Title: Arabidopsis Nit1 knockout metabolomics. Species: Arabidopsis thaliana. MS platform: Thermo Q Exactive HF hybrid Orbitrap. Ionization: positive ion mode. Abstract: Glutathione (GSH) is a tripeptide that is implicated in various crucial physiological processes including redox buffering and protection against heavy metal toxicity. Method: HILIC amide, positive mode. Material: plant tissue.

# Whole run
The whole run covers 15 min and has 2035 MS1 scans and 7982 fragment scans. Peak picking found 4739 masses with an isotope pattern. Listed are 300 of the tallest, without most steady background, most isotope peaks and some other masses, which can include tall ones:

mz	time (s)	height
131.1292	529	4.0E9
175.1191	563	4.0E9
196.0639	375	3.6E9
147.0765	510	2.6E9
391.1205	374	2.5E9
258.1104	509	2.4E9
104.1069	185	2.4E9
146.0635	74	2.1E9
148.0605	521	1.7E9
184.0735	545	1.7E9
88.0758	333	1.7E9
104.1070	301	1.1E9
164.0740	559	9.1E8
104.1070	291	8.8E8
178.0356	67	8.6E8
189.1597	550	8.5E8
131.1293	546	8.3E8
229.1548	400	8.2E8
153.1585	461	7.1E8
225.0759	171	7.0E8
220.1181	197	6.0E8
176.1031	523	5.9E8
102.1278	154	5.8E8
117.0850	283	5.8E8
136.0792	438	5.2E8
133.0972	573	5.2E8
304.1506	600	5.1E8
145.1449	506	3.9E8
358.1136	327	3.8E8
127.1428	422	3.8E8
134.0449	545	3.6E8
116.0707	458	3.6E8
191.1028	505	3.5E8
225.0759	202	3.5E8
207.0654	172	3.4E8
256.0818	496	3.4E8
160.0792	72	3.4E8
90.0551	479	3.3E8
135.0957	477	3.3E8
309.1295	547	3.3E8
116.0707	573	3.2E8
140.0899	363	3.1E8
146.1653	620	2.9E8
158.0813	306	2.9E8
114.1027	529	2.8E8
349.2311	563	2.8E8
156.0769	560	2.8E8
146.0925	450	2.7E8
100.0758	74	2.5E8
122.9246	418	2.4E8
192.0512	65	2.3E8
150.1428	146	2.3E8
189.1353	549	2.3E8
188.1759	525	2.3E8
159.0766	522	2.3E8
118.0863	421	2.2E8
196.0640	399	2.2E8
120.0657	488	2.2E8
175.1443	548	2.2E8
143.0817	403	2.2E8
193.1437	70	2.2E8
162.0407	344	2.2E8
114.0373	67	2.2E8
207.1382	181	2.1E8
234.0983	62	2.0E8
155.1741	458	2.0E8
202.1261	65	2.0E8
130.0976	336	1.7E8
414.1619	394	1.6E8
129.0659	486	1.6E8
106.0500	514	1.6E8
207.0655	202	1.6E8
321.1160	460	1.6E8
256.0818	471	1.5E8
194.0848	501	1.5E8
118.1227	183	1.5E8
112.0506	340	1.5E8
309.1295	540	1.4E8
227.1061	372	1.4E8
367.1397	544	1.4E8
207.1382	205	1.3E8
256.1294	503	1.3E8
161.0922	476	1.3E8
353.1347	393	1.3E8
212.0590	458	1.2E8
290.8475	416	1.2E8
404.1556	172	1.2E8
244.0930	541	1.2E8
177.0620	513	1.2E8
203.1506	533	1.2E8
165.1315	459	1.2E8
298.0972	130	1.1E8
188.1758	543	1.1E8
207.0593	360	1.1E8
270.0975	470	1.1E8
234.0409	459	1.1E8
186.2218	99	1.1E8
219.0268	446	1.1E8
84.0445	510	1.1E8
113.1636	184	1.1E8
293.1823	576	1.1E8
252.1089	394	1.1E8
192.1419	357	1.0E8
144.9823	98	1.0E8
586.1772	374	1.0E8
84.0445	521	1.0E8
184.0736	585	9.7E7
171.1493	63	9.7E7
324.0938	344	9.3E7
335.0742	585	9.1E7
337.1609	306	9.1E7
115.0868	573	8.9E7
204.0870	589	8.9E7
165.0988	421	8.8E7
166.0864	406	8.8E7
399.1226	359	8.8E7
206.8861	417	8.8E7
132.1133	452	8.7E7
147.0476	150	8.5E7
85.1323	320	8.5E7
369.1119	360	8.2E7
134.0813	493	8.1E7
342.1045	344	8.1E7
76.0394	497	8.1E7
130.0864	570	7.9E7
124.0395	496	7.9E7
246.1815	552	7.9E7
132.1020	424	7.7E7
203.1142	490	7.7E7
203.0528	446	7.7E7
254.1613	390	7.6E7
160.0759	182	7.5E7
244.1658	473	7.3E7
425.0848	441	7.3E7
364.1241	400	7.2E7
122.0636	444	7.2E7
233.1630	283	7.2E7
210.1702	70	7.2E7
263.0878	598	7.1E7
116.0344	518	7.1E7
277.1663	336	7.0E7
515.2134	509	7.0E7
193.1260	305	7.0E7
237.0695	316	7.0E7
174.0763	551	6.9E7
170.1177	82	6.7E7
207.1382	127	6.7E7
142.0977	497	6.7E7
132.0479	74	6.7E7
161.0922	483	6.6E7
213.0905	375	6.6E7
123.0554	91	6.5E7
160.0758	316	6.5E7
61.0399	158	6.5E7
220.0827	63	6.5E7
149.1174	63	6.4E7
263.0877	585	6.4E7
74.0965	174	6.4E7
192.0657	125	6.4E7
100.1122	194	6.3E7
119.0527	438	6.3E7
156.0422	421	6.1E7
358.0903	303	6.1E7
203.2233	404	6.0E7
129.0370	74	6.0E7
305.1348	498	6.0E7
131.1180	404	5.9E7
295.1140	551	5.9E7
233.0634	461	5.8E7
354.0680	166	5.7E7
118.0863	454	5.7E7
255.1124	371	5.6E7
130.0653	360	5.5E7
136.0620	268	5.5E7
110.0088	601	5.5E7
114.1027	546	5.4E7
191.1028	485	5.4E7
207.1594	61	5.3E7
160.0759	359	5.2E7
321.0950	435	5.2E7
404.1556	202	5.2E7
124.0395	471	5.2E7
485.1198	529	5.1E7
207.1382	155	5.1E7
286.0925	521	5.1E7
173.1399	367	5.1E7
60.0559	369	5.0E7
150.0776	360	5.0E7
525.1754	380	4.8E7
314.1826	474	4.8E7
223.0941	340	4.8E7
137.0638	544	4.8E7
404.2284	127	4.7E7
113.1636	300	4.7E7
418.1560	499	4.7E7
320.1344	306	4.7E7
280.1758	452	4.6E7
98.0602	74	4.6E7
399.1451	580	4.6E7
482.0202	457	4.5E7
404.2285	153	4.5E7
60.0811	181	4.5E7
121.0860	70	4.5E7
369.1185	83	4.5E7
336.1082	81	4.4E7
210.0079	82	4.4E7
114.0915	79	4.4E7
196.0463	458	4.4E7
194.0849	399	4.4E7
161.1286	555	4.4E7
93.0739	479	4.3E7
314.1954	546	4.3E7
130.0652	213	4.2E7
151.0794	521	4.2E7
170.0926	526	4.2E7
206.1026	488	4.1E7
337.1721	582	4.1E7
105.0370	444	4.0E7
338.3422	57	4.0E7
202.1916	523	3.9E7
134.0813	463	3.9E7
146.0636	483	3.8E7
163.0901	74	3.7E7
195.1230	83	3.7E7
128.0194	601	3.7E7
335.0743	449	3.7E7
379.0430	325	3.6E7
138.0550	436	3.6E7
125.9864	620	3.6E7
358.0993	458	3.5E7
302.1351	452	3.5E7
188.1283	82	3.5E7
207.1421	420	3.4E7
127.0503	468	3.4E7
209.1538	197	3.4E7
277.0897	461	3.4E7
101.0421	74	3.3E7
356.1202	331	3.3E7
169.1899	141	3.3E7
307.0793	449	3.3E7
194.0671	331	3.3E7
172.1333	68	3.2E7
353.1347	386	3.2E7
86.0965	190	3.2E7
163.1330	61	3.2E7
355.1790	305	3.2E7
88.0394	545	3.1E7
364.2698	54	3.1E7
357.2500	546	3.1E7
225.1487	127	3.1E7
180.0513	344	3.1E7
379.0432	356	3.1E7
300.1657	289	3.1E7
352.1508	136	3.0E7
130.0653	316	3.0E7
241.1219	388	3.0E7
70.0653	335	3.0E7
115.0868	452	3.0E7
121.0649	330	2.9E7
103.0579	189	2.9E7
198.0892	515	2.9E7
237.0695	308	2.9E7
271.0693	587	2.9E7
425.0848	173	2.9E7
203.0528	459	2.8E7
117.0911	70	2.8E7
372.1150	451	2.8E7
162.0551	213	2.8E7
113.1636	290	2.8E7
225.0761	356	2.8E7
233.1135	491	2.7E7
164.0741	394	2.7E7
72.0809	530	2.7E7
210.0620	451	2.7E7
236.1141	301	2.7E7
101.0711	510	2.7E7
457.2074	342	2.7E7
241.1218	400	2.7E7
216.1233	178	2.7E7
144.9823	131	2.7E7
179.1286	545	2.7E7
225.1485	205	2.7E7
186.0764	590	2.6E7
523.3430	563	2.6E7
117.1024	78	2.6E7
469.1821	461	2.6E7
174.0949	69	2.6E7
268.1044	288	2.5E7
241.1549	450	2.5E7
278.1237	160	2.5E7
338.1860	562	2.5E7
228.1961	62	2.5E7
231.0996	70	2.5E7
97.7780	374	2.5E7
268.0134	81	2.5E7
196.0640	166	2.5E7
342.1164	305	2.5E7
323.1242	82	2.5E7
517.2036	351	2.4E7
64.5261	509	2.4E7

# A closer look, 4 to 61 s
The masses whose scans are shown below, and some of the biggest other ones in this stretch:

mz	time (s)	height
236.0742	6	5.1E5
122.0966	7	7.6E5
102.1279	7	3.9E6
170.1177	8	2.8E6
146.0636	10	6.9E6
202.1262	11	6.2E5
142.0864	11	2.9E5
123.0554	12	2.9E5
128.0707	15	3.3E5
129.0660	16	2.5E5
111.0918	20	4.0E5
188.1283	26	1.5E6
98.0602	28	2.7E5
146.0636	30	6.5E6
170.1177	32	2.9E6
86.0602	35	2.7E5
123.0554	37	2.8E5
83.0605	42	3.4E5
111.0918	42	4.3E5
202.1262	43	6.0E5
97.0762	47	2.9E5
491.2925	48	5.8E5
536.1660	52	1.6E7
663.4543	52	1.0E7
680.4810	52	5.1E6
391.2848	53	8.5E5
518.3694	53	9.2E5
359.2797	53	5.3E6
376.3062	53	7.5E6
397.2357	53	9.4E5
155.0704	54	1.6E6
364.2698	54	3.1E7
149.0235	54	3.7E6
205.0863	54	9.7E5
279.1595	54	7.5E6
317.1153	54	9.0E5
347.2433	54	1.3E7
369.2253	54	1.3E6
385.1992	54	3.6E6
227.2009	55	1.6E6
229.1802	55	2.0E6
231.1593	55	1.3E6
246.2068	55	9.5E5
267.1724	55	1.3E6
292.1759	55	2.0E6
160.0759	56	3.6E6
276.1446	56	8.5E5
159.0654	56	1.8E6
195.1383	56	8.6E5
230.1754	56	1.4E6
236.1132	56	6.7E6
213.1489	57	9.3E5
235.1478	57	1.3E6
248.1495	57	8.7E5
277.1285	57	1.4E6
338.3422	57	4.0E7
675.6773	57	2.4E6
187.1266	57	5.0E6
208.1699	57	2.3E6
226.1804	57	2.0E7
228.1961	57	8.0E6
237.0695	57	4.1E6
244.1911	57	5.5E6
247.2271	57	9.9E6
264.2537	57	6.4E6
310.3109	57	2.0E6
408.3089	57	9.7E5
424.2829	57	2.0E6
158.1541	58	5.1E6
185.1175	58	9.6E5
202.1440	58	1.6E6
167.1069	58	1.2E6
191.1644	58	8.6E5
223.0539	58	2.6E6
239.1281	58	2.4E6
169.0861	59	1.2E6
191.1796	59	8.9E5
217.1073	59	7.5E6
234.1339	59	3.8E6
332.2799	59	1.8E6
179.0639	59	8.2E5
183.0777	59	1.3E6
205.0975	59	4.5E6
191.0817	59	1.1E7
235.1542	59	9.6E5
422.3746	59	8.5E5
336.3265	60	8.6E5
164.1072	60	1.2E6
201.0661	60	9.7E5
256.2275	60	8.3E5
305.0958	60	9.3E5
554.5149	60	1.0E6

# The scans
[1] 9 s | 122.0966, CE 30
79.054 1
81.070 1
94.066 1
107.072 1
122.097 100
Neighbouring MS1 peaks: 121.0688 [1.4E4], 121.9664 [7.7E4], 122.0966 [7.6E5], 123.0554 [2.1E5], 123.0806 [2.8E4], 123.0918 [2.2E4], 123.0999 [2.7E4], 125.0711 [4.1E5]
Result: Ion formula C8H12N+; adduct and structure open.
Fragment ions: 79.054 C6H7+ (loss of C2H5N); 81.070 C6H9+ (loss of C2H3N); 94.066 C6H8N+ (loss of C2H4); 107.072 C7H9N+•; 122.097 C8H12N+ (precursor)

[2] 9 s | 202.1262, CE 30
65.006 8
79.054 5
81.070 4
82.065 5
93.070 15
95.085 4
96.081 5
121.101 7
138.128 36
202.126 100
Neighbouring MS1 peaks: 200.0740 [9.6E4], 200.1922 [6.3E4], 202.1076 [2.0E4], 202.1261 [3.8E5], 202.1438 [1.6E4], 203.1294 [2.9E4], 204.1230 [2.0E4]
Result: [M+H]+, C10H19NOS, CS(=O)CCCCCCCCC#N, 9-methanesulfinylnonanenitrile [level 2]. Compound class: Sulfoxides.
Fragment ions: 79.054 C6H7+; 81.070 C6H9+; 82.065 C5H8N+ (*CCCCC#N); 93.070 C7H9+; 95.085 C7H11+; 96.081 C6H10N+ (*CCCCCC#N); 121.101 C9H13+; 138.128 C9H16N+ (*CCCCCCCCC#N); 202.126 C10H20NOS+ (precursor)

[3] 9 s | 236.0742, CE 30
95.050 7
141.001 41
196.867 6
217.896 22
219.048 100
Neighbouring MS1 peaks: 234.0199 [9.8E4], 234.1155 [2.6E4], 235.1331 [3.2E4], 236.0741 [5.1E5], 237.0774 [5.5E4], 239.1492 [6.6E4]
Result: Best structure, with high confidence: Diphenylsulfone, O=S(=O)(c1ccccc1)c1ccccc1 (C12H10O2S, [M+NH4]+). Likely class: Benzene and substituted derivatives.
Fragment ions: 95.050 C6H7O+; 141.001 C6H5O2S+ (*S(=O)(=O)c1ccccc1); 219.048 C12H11O2S+ (loss of NH3)
Chance of each structure for C12H10O2S [M+NH4]+: 0.94 Diphenylsulfone, O=S(=O)(c1ccccc1)c1ccccc1; 0.06 other

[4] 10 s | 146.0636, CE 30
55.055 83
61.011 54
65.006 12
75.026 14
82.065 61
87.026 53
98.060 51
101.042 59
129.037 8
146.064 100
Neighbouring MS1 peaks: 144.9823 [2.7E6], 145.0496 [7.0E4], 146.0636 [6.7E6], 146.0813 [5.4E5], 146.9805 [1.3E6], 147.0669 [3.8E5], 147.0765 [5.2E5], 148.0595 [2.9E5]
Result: Ion formula C6H12NOS+; adduct and structure open. Likely class: Sulfoxides.
Fragment ions: 55.055 C4H7+ (loss of C2H5NOS); 61.011 C2H5S+ (loss of C4H7NO); 65.006 CH5OS+ (loss of C5H7N); 75.026 C3H7S+ (loss of C3H5NO); 82.065 C5H8N+ (loss of CH4OS); 87.026 C4H7S+ (loss of C2H5NO); 98.060 C5H8NO+ (loss of CH4S); 101.042 C5H9S+ (loss of CH3NO); 129.037 C6H9OS+ (loss of NH3); 146.064 C6H12NOS+ (precursor)

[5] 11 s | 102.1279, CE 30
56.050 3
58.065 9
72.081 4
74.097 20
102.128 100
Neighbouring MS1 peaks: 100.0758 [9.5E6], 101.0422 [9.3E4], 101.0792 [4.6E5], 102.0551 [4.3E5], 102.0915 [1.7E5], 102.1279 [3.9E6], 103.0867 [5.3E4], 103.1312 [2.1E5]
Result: Likely formula C6H15N ([M+H]+, ion C6H16N+). Likely class: Organonitrogen compounds.
Fragment ions: 58.065 C3H8N+ (loss of C3H8); 72.081 C4H10N+ (loss of C2H6); 74.097 C4H12N+ (loss of C2H4); 102.128 C6H16N+ (precursor)
Chance of each structure for C6H15N [M+H]+: 0.45 Triethylamine, CCN(CC)CC; 0.55 other

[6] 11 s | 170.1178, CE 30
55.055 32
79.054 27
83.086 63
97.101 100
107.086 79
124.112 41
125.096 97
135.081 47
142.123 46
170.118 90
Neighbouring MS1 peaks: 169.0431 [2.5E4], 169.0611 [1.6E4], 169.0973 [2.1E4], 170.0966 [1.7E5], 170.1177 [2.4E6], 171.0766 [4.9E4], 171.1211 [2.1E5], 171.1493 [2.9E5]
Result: Ion formula C9H16NO2+; adduct and structure open.
Fragment ions: 55.055 C4H7+; 79.054 C6H7+ (loss of C3H9NO2); 83.086 C6H11+ (loss of C3H5NO2); 97.101 C7H13+ (loss of C2H3NO2); 107.086 C8H11+ (loss of CH5NO2); 124.112 C8H14N+ (loss of CH2O2); 125.096 C8H13O+ (loss of CH3NO); 135.081 C9H11O+ (loss of H2O + NH3); 142.123 C8H16NO+ (loss of CO); 170.118 C9H16NO2+ (precursor)

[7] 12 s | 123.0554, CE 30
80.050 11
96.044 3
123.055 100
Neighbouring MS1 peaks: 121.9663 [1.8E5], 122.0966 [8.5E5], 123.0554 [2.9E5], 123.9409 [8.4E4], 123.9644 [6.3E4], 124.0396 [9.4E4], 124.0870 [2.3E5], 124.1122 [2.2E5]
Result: Best structure, with high confidence: Nicotinamide, NC(=O)c1cccnc1 (C6H6N2O, [M+H]+). Likely class: Pyridines and derivatives.
Fragment ions: 80.050 C5H6N+ (loss of HNCO); 96.044 C5H6NO+ (loss of HCN); 123.055 C6H7N2O+ (precursor)
Chance of each structure for C6H6N2O [M+H]+: 0.91 Nicotinamide, NC(=O)c1cccnc1; 0.09 other

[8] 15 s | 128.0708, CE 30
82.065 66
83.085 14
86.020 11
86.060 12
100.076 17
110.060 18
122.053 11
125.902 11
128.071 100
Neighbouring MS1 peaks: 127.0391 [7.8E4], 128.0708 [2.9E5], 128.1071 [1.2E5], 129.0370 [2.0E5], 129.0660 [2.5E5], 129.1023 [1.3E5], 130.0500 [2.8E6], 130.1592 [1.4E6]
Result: Ion formula C6H10NO2+; adduct and structure open.
Fragment ions: 82.065 C5H8N+ (loss of CH2O2); 86.060 C4H8NO+ (loss of C2H2O); 100.076 C5H10NO+ (loss of CO); 110.060 C6H8NO+ (loss of H2O); 128.071 C6H10NO2+ (precursor)

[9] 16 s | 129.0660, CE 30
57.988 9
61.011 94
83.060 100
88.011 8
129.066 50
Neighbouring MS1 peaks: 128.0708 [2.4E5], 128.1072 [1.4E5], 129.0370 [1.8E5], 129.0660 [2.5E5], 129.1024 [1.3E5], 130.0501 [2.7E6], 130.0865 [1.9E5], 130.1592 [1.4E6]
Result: Likely formula C5H8N2O2 ([M+H]+, ion C5H9N2O2+). Likely class: Carboxylic acids and derivatives. The spectrum may be mixed.
Fragment ions: 83.060 C4H7N2+ (loss of CH2O2); 129.066 C5H9N2O2+ (precursor)

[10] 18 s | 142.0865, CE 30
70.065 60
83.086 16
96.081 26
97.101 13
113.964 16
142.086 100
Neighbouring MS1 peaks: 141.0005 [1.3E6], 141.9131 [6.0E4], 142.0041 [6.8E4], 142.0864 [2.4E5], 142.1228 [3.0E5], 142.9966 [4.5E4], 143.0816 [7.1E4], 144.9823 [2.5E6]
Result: Ion formula C7H12NO2+; adduct and structure open.
Fragment ions: 70.065 C4H8N+ (loss of C3H4O2); 83.086 C6H11+ (loss of CHNO2); 96.081 C6H10N+ (loss of CH2O2); 142.086 C7H12NO2+ (precursor)

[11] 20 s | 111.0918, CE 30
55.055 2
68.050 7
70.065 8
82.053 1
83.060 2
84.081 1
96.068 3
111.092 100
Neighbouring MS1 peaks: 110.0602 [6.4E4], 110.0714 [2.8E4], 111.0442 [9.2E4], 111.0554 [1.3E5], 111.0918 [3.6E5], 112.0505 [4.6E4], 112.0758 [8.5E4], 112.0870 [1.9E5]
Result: Ion formula C6H11N2+; adduct and structure open.
Fragment ions: 55.055 C4H7+ (loss of C2H4N2); 68.050 C4H6N+ (loss of C2H5N); 70.065 C4H8N+ (loss of C2H3N); 83.060 C4H7N2+ (loss of C2H4); 84.081 C5H10N+ (loss of HCN); 111.092 C6H11N2+ (precursor)

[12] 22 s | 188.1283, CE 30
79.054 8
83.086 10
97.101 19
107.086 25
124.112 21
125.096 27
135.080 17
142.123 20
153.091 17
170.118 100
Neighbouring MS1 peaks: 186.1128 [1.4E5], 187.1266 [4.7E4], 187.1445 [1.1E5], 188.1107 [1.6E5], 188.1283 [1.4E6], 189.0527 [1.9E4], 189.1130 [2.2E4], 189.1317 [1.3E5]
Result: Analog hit: Azelaic acid | O=C(O)CCCCCCCC(=O)O | [M+H]+ | delta -0.9840 | +HN -O. Likely C9H17NO3, observed as [M+H]+. The formula is firmer than the structure.
Fragment ions: 79.054 C6H7+; 83.086 C6H11+; 97.101 C7H13+ (loss of C2H5NO3); 107.086 C8H11+; 124.112 C8H14N+ (loss of CH2O2 + H2O); 125.096 C8H13O+ (loss of CH5NO2); 135.080 C9H11O+ (loss of 2 H2O + NH3); 142.123 C8H16NO+ (loss of CH2O2); 153.091 C9H13O2+ (loss of H2O + NH3); 170.118 C9H16NO2+ (loss of H2O)

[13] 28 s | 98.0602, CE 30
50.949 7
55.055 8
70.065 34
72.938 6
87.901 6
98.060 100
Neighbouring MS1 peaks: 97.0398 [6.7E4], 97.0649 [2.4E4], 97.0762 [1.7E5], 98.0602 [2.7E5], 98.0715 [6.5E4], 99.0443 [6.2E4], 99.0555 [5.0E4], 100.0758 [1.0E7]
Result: Ion formula C5H8NO+; adduct and structure open. May be an in-source fragment.
Fragment ions: 55.055 C4H7+ (loss of HNCO); 70.065 C4H8N+ (loss of CO); 98.060 C5H8NO+ (precursor)

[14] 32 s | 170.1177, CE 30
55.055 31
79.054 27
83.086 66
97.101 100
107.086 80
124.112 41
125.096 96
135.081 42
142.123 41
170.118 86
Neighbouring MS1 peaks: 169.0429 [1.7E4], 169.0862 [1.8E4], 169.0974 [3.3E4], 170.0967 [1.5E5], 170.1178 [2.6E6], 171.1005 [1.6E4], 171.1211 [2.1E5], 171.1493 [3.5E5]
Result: Ion formula C9H16NO2+; adduct and structure open.
Fragment ions: 55.055 C4H7+; 79.054 C6H7+ (loss of C3H9NO2); 83.086 C6H11+ (loss of C3H5NO2); 97.101 C7H13+ (loss of C2H3NO2); 107.086 C8H11+ (loss of CH5NO2); 124.112 C8H14N+ (loss of CH2O2); 125.096 C8H13O+ (loss of CH3NO); 135.081 C9H11O+ (loss of H2O + NH3); 142.123 C8H16NO+ (loss of CO); 170.118 C9H16NO2+ (precursor)

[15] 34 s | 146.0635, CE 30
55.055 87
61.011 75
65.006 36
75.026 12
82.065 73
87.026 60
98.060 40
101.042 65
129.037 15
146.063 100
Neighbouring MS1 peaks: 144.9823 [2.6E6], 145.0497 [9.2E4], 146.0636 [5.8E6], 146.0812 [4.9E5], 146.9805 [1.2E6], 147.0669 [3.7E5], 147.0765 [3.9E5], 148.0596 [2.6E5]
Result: Ion formula C6H12NOS+; adduct and structure open. Likely class: Sulfoxides.
Fragment ions: 55.055 C4H7+ (loss of C2H5NOS); 61.011 C2H5S+ (loss of C4H7NO); 65.006 CH5OS+ (loss of C5H7N); 75.026 C3H7S+ (loss of C3H5NO); 82.065 C5H8N+ (loss of CH4OS); 87.026 C4H7S+ (loss of C2H5NO); 98.060 C5H8NO+ (loss of CH4S); 101.042 C5H9S+ (loss of CH3NO); 129.037 C6H9OS+ (loss of NH3); 146.063 C6H12NOS+ (precursor)

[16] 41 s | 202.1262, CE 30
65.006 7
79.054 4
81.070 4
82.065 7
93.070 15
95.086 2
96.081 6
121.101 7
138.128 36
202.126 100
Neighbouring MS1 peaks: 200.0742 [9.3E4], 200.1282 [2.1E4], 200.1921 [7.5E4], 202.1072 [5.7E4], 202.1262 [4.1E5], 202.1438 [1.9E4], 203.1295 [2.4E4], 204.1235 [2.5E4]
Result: [M+H]+, C10H19NOS, CS(=O)CCCCCCCCC#N, 9-methanesulfinylnonanenitrile [level 2]. Belongs to Organosulfur compounds / Sulfoxides.
Fragment ions: 79.054 C6H7+; 81.070 C6H9+; 82.065 C5H8N+ (*CCCCC#N); 93.070 C7H9+; 95.086 C7H11+; 96.081 C6H10N+ (*CCCCCC#N); 121.101 C9H13+; 138.128 C9H16N+ (*CCCCCCCCC#N); 202.126 C10H20NOS+ (precursor)

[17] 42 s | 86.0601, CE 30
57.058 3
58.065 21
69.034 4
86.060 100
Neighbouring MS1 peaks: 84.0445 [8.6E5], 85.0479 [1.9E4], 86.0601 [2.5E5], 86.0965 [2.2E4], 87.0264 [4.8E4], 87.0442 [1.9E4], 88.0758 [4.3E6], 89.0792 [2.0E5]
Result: Ion formula C4H8NO+; adduct and structure open.
Fragment ions: 58.065 C3H8N+ (loss of CO); 69.034 C4H5O+ (loss of NH3); 86.060 C4H8NO+ (precursor)

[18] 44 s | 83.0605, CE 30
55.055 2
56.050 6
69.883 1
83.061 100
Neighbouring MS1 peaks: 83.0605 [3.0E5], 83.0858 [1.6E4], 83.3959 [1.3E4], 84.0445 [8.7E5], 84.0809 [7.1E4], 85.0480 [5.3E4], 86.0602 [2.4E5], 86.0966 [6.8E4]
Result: Likely formula C4H6N2 ([M+H]+, ion C4H7N2+).
Fragment ions: 56.050 C3H6N+ (loss of HCN); 83.061 C4H7N2+ (precursor)
Chance of each structure for C4H6N2 [M+H]+: 0.18 Fomepizole, Cc1cn[nH]c1; 0.05 1-Methylimidazole, Cn1ccnc1; 0.05 2-Methylimidazole, Cc1ncc[nH]1; 0.72 other

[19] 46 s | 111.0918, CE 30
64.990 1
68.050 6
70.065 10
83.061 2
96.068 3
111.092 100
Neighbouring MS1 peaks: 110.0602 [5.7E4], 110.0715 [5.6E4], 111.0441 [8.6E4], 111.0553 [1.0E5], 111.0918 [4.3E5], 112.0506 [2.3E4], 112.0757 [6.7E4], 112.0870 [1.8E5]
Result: Ion formula C6H11N2+; adduct and structure open.
Fragment ions: 68.050 C4H6N+ (loss of C2H5N); 70.065 C4H8N+ (loss of C2H3N); 83.061 C4H7N2+ (loss of C2H4); 111.092 C6H11N2+ (precursor)

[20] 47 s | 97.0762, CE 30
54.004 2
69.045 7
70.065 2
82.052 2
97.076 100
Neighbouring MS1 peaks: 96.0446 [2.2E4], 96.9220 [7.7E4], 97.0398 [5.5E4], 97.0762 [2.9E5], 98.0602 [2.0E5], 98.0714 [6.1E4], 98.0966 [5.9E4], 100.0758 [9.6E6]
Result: Likely formula C5H8N2 ([M+H]+, ion C5H9N2+).
Fragment ions: 69.045 C3H5N2+ (loss of C2H4); 70.065 C4H8N+ (loss of HCN); 97.076 C5H9N2+ (precursor)
Chance of each structure for C5H8N2 [M+H]+: 0.26 5-ethyl-1H-imidazole, CCc1cnc[nH]1; 0.03 2-ethyl-1H-imidazole, CCc1ncc[nH]1; 0.03 1-ethylimidazole, CCn1ccnc1; 0.68 other

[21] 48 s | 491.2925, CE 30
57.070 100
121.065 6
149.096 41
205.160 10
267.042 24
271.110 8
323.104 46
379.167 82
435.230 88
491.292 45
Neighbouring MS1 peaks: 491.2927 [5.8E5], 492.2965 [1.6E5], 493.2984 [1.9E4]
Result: Likely formula C28H43O5P ([M+H]+, ion C28H44O5P+).
Fragment ions: 57.070 C4H9+; 121.065 C8H9O+; 149.096 C10H13O+; 205.160 C14H21O+; 267.042 C12H12O5P+; 271.110 C13H20O4P+; 323.104 C16H20O5P+; 379.167 C20H28O5P+; 435.230 C24H36O5P+ (loss of C4H8); 491.292 C28H44O5P+ (precursor)

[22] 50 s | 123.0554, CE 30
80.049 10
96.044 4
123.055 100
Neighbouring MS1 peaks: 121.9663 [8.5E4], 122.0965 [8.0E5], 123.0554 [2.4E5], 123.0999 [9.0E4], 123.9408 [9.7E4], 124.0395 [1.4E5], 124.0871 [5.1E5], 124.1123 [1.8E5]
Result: Best structure, with high confidence: Nicotinamide, NC(=O)c1cccnc1 (C6H6N2O, [M+H]+). Likely class: Pyridines and derivatives.
Fragment ions: 80.049 C5H6N+ (loss of HNCO); 96.044 C5H6NO+ (loss of HCN); 123.055 C6H7N2O+ (precursor)
Chance of each structure for C6H6N2O [M+H]+: 0.93 Nicotinamide, NC(=O)c1cccnc1; 0.04 Isonicotinamide, NC(=O)c1ccncc1; 0.03 other

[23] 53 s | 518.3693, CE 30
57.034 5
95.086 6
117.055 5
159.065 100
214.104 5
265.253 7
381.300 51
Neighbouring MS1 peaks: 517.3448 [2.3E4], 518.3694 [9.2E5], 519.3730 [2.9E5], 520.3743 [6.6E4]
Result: Ion formula C27H52NO8+; adduct and structure open.
Fragment ions: 57.034 C3H5O+; 95.086 C7H11+; 117.055 C5H9O3+; 159.065 C7H11O4+; 265.253 C18H33O+; 381.300 C23H41O4+

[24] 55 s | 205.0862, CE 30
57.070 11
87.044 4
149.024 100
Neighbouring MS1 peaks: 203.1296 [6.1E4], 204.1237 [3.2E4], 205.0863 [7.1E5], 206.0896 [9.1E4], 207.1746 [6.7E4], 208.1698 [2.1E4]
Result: Ion formula C12H13O3+; adduct and structure open. Likely class: Benzene and substituted derivatives.
Fragment ions: 57.070 C4H9+; 149.024 C8H5O3+ (loss of C4H8)

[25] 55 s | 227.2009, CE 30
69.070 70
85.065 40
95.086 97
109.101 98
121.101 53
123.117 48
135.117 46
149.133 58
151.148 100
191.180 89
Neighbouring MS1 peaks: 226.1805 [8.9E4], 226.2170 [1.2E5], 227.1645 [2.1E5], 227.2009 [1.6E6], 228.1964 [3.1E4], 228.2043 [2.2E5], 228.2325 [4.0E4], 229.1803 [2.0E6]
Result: Likely formula C14H26O2 ([M+H]+, ion C14H27O2+).
Fragment ions: 69.070 C5H9+; 85.065 C5H9O+; 95.086 C7H11+; 109.101 C8H13+; 121.101 C9H13+; 123.117 C9H15+; 149.133 C11H17+; 151.148 C11H19+ (loss of C3H8O2); 191.180 C14H23+ (loss of 2 H2O)

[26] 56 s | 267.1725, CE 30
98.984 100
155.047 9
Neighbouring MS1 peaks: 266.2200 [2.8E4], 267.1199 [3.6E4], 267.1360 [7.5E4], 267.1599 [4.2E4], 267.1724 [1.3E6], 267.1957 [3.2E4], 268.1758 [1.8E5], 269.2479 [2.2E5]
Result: Best structure, with high confidence: Tributyl phosphate, CCCCOP(=O)(OCCCC)OCCCC (C12H27O4P, [M+H]+). Likely class: Organic phosphoric acids and derivatives.
Fragment ions: 98.984 H4O4P+; 155.047 C4H12O4P+
Chance of each structure for C12H27O4P [M+H]+: 0.91 Tributyl phosphate, CCCCOP(=O)(OCCCC)OCCCC; 0.09 other

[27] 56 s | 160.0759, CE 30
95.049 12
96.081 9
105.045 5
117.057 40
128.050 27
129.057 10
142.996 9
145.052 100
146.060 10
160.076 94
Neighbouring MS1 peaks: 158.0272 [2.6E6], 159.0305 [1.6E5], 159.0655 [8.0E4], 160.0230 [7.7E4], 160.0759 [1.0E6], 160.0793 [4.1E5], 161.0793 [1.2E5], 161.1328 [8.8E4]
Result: Ion formula C10H10NO+; adduct and structure open.
Fragment ions: 95.049 C6H7O+ (loss of C4H3N); 117.057 C8H7N+•; 128.050 C9H6N+ (loss of CH4O); 145.052 C9H7NO+•; 146.060 C9H8NO+ (loss of CH2); 160.076 C10H10NO+ (precursor)

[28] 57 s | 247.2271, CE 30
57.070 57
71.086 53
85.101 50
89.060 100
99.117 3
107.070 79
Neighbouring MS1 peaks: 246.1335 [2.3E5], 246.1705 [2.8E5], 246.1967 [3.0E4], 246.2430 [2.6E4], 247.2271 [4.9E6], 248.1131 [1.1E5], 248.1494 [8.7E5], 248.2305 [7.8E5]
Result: Ion formula C14H31O3+; adduct and structure open. Likely class: Organooxygen compounds.
Fragment ions: 57.070 C4H9+; 71.086 C5H11+; 85.101 C6H13+; 107.070 C4H11O3+

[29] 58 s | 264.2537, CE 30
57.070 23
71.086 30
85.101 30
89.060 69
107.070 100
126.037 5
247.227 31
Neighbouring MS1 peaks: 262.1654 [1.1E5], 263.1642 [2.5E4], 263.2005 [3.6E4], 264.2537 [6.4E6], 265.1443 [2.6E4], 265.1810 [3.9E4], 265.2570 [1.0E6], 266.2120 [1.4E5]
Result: Likely formula C14H30O3 ([M+NH4]+, ion C14H34NO3+).
Fragment ions: 57.070 C4H9+; 71.086 C5H11+; 85.101 C6H13+; 107.070 C4H11O3+; 247.227 C14H31O3+ (loss of NH3)
Chance of each structure for C14H30O3 [M+NH4]+: 0.24 2-(2-decoxyethoxy)ethanol, CCCCCCCCCCOCCOCCO; 0.08 2-[2-(8-methylnonoxy)ethoxy]ethanol, CC(C)CCCCCCCOCCOCCO; 0.04 2-[2-(7-methylnonoxy)ethoxy]ethanol, CCC(C)CCCCCCOCCOCCO; 0.64 other

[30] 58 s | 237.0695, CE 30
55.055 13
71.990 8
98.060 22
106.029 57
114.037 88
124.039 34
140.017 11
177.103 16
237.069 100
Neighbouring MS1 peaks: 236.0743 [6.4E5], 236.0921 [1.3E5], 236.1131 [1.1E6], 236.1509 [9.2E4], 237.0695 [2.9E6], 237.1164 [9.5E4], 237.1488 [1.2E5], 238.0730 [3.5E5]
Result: Likely formula C11H12N2O2S ([M+H]+, ion C11H13N2O2S+). Likely class: Pyridines and derivatives.
Fragment ions: 55.055 C4H7+; 71.990 C2H2NS+; 98.060 C5H8NO+; 106.029 C6H4NO+; 114.037 C5H8NS+; 124.039 C6H6NO2+; 140.017 C6H6NOS+ (loss of C5H7NO); 177.103 C10H13N2O+ (loss of COS); 237.069 C11H13N2O2S+ (precursor)
Chance of each structure for C11H12N2O2S [M+H]+: 0.14 O=C(OC(=S)N1CCCC1)c1cccnc1 (in silico); 0.04 O=C(OCCCCN=C=S)c1cccnc1 (in silico); 0.03 O=C([O-])c1ccc[n+](CCCCN=C=S)c1 (in silico); 0.79 other

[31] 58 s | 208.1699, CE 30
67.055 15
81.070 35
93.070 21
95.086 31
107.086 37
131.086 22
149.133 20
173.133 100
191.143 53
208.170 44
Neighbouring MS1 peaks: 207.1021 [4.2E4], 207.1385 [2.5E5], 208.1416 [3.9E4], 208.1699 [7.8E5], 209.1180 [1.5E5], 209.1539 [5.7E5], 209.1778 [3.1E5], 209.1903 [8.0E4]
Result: Ion formula C13H22NO+; adduct and structure open.
Fragment ions: 67.055 C5H7+; 81.070 C6H9+; 93.070 C7H9+; 95.086 C7H11+; 107.086 C8H11+; 131.086 C10H11+; 149.133 C11H17+ (loss of C2H5NO); 173.133 C13H17+ (loss of H2O + NH3); 191.143 C13H19O+ (loss of NH3); 208.170 C13H22NO+ (precursor)

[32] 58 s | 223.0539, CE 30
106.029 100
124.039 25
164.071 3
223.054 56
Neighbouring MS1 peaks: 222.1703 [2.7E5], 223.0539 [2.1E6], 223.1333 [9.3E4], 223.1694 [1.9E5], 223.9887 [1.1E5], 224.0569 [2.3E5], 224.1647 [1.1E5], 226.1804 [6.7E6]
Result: Likely formula C10H10N2O2S ([M+H]+, ion C10H11N2O2S+). Likely class: Pyridines and derivatives.
Fragment ions: 106.029 C6H4NO+; 124.039 C6H6NO2+ (loss of C4H5NS); 223.054 C10H11N2O2S+ (precursor)
Chance of each structure for C10H10N2O2S [M+H]+: 0.21 3-thiocyanatopropyl pyridine-3-carboxylate, N#CSCCCOC(=O)c1cccnc1; 0.15 O=C(OCCCN=C=S)c1cccnc1 (in silico); 0.64 other

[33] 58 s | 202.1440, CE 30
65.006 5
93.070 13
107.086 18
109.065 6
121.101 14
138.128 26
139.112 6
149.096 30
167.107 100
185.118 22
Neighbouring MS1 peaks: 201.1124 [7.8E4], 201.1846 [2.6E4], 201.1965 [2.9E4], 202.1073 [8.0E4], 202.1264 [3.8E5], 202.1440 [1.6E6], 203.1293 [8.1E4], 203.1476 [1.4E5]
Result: Ion formula C10H20NO3+; adduct and structure open. Likely class: Lactones.
Fragment ions: 93.070 C7H9+; 107.086 C8H11+; 109.065 C7H9O+; 121.101 C9H13+; 139.112 C9H15O+ (loss of CH5NO2); 149.096 C10H13O+ (loss of 2 H2O + NH3); 167.107 C10H15O2+ (loss of H2O + NH3); 185.118 C10H17O3+ (loss of NH3)

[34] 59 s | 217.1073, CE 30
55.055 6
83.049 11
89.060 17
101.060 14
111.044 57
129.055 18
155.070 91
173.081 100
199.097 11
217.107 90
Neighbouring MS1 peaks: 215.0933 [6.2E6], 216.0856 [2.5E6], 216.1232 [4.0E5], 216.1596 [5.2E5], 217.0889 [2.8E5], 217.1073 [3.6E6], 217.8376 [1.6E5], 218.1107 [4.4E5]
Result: Ion formula C10H17O5+; adduct and structure open.
Fragment ions: 55.055 C4H7+; 83.049 C5H7O+; 89.060 C4H9O2+; 101.060 C5H9O2+; 111.044 C6H7O2+; 129.055 C6H9O3+ (loss of C4H8O2); 155.070 C8H11O3+ (loss of C2H6O2); 173.081 C8H13O4+ (loss of C2H4O); 199.097 C10H15O4+ (loss of H2O); 217.107 C10H17O5+ (precursor)

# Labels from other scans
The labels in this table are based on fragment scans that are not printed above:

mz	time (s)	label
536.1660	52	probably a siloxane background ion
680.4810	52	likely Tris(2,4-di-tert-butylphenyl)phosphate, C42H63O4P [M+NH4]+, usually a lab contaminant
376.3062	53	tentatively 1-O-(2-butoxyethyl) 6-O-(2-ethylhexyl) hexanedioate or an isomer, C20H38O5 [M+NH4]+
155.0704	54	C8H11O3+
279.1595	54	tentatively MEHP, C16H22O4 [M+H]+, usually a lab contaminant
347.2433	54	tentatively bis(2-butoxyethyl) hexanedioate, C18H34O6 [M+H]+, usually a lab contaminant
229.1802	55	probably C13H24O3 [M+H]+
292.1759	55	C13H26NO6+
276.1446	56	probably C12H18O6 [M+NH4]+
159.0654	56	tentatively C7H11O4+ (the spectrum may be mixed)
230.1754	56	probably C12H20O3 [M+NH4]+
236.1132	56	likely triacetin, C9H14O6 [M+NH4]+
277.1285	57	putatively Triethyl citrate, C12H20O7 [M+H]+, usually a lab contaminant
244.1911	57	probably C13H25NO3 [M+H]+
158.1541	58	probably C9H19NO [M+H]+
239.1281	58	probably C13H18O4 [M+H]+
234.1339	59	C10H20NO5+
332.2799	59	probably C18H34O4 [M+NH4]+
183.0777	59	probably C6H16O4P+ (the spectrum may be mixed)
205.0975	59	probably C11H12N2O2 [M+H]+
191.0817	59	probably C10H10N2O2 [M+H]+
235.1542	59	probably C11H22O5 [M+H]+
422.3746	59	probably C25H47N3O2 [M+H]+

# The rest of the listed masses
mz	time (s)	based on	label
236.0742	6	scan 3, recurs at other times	Diphenylsulfone, C12H10O2S [M+NH4]+, usually a lab contaminant (perhaps background, or a peak's tail)
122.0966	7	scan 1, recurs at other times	C8H12N+ (perhaps background, or a peak's tail)
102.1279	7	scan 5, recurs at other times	probably C6H15N [M+H]+ (perhaps background, or a peak's tail)
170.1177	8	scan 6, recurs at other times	C9H16NO2+ (perhaps background, or a peak's tail)
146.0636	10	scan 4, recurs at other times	C6H12NOS+ (perhaps background, or a peak's tail)
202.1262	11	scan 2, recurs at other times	putatively 9-methanesulfinylnonanenitrile, C10H19NOS [M+H]+ (perhaps background, or a peak's tail)
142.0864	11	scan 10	C7H12NO2+
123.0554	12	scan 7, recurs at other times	Nicotinamide, C6H6N2O [M+H]+ (perhaps background, or a peak's tail)
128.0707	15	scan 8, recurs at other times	C6H10NO2+ (perhaps background, or a peak's tail)
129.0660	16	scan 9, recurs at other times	probably C5H8N2O2 [M+H]+ (the spectrum may be mixed) (perhaps background, or a peak's tail)
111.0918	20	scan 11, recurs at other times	C6H11N2+ (perhaps background, or a peak's tail)
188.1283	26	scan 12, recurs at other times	probably C9H17NO3 [M+H]+ (perhaps background, or a peak's tail)
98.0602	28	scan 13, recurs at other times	C5H8NO+ (perhaps background, or a peak's tail)
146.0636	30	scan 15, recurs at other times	C6H12NOS+ (perhaps background, or a peak's tail)
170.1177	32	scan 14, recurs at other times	C9H16NO2+ (perhaps background, or a peak's tail)
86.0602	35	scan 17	C4H8NO+
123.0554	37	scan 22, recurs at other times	Nicotinamide, C6H6N2O [M+H]+ (perhaps background, or a peak's tail)
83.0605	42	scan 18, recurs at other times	probably C4H6N2 [M+H]+ (perhaps background, or a peak's tail)
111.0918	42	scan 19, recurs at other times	C6H11N2+ (perhaps background, or a peak's tail)
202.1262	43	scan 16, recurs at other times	putatively 9-methanesulfinylnonanenitrile, C10H19NOS [M+H]+ (perhaps background, or a peak's tail)
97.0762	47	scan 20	probably C5H8N2 [M+H]+
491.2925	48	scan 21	probably C28H43O5P [M+H]+
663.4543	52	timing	probably [M+H]+ of the molecule that gives 680.4810 (likely Tris(2,4-di-tert-butylphenyl)phosphate), usually a lab contaminant
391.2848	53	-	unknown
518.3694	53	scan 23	C27H52NO8+
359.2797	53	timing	probably [M+H]+ of the molecule that gives 376.3062 (C20H38O5)
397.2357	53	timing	probably [M+K]+ of the molecule that gives 376.3062 (C20H38O5)
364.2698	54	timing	probably [M+NH4]+ of the molecule that gives 347.2433 (tentatively bis(2-butoxyethyl) hexanedioate), usually a lab contaminant
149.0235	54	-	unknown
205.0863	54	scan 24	C12H13O3+
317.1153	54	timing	probably [M+K]+ of the molecule that gives 279.1595 (tentatively MEHP), usually a lab contaminant
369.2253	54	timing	probably [M+Na]+ of the molecule that gives 347.2433 (tentatively bis(2-butoxyethyl) hexanedioate), usually a lab contaminant
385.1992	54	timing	probably [M+K]+ of the molecule that gives 347.2433 (tentatively bis(2-butoxyethyl) hexanedioate), usually a lab contaminant
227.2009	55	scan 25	probably C14H26O2 [M+H]+
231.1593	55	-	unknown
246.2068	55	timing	probably [M+NH4]+ of the molecule that gives 229.1802 (C13H24O3)
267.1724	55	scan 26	Tributyl phosphate, C12H27O4P [M+H]+, usually a lab contaminant
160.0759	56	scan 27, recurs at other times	C10H10NO+ (perhaps background, or a peak's tail)
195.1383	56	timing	probably [M+H-H2O]+ of the molecule that gives 230.1754 (C12H20O3)
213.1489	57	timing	probably [M+H]+ of the molecule that gives 230.1754 (C12H20O3)
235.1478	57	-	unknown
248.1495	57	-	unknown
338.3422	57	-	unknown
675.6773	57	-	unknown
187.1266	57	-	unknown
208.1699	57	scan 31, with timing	probably [M+H-2H2O]+ of the molecule that gives 244.1911 (C13H25NO3)
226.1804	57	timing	probably [M+H-H2O]+ of the molecule that gives 244.1911 (C13H25NO3)
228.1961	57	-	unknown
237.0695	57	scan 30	probably C11H12N2O2S [M+H]+
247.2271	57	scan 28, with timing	probably [M+H]+ of the molecule that gives 264.2537 (C14H30O3)
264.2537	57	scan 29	probably C14H30O3 [M+NH4]+
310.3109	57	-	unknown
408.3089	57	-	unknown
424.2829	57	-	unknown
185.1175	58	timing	probably [M+H]+ of the molecule that gives 202.1440 (C10H16O3)
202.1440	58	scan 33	C10H20NO3+, which with 185.1175 and 167.1069 fits [M+NH4]+ of C10H16O3
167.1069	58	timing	probably [M+H-H2O]+ of the molecule that gives 202.1440 (C10H16O3)
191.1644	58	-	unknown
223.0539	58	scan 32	probably C10H10N2O2S [M+H]+
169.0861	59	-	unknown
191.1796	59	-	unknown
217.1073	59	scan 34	C10H17O5+
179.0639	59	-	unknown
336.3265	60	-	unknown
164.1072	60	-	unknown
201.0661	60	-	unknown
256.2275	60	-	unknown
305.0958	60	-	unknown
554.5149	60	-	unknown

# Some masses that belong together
- At 52 s, 2 masses probably come from one molecule, likely Tris(2,4-di-tert-butylphenyl)phosphate (C42H63O4P), usually a lab contaminant: 680.4810 [M+NH4]+ and 663.4543 [M+H]+.
- At 53 s, 3 masses probably come from one molecule, tentatively 1-O-(2-butoxyethyl) 6-O-(2-ethylhexyl) hexanedioate or an isomer (C20H38O5): 376.3062 [M+NH4]+, 359.2797 [M+H]+ and 397.2357 [M+K]+.
- At 54 s, 4 masses probably come from one molecule, tentatively bis(2-butoxyethyl) hexanedioate (C18H34O6), usually a lab contaminant: 347.2433 [M+H]+, 369.2253 [M+Na]+, 364.2698 [M+NH4]+ and 385.1992 [M+K]+.
- At 54 s, 2 masses probably come from one molecule, tentatively MEHP (C16H22O4), usually a lab contaminant: 279.1595 [M+H]+ and 317.1153 [M+K]+.
- At 55 s, 2 masses probably come from one molecule, C13H24O3: 229.1802 [M+H]+ and 246.2068 [M+NH4]+.
- At 56 s, 3 masses probably come from one molecule, C12H20O3: 230.1754 [M+NH4]+, 213.1489 [M+H]+ and 195.1383 [M+H-H2O]+.
- At 57 s, 2 masses probably come from one molecule, C14H30O3: 264.2537 [M+NH4]+ and 247.2271 [M+H]+.
- At 57 s, 3 masses probably come from one molecule, C13H25NO3: 244.1911 [M+H]+, 226.1804 [M+H-H2O]+ and 208.1699 [M+H-2H2O]+.
- At 58 s, 3 masses probably come from one molecule, C10H16O3: 202.1440 [M+NH4]+, 185.1175 [M+H]+ and 167.1069 [M+H-H2O]+.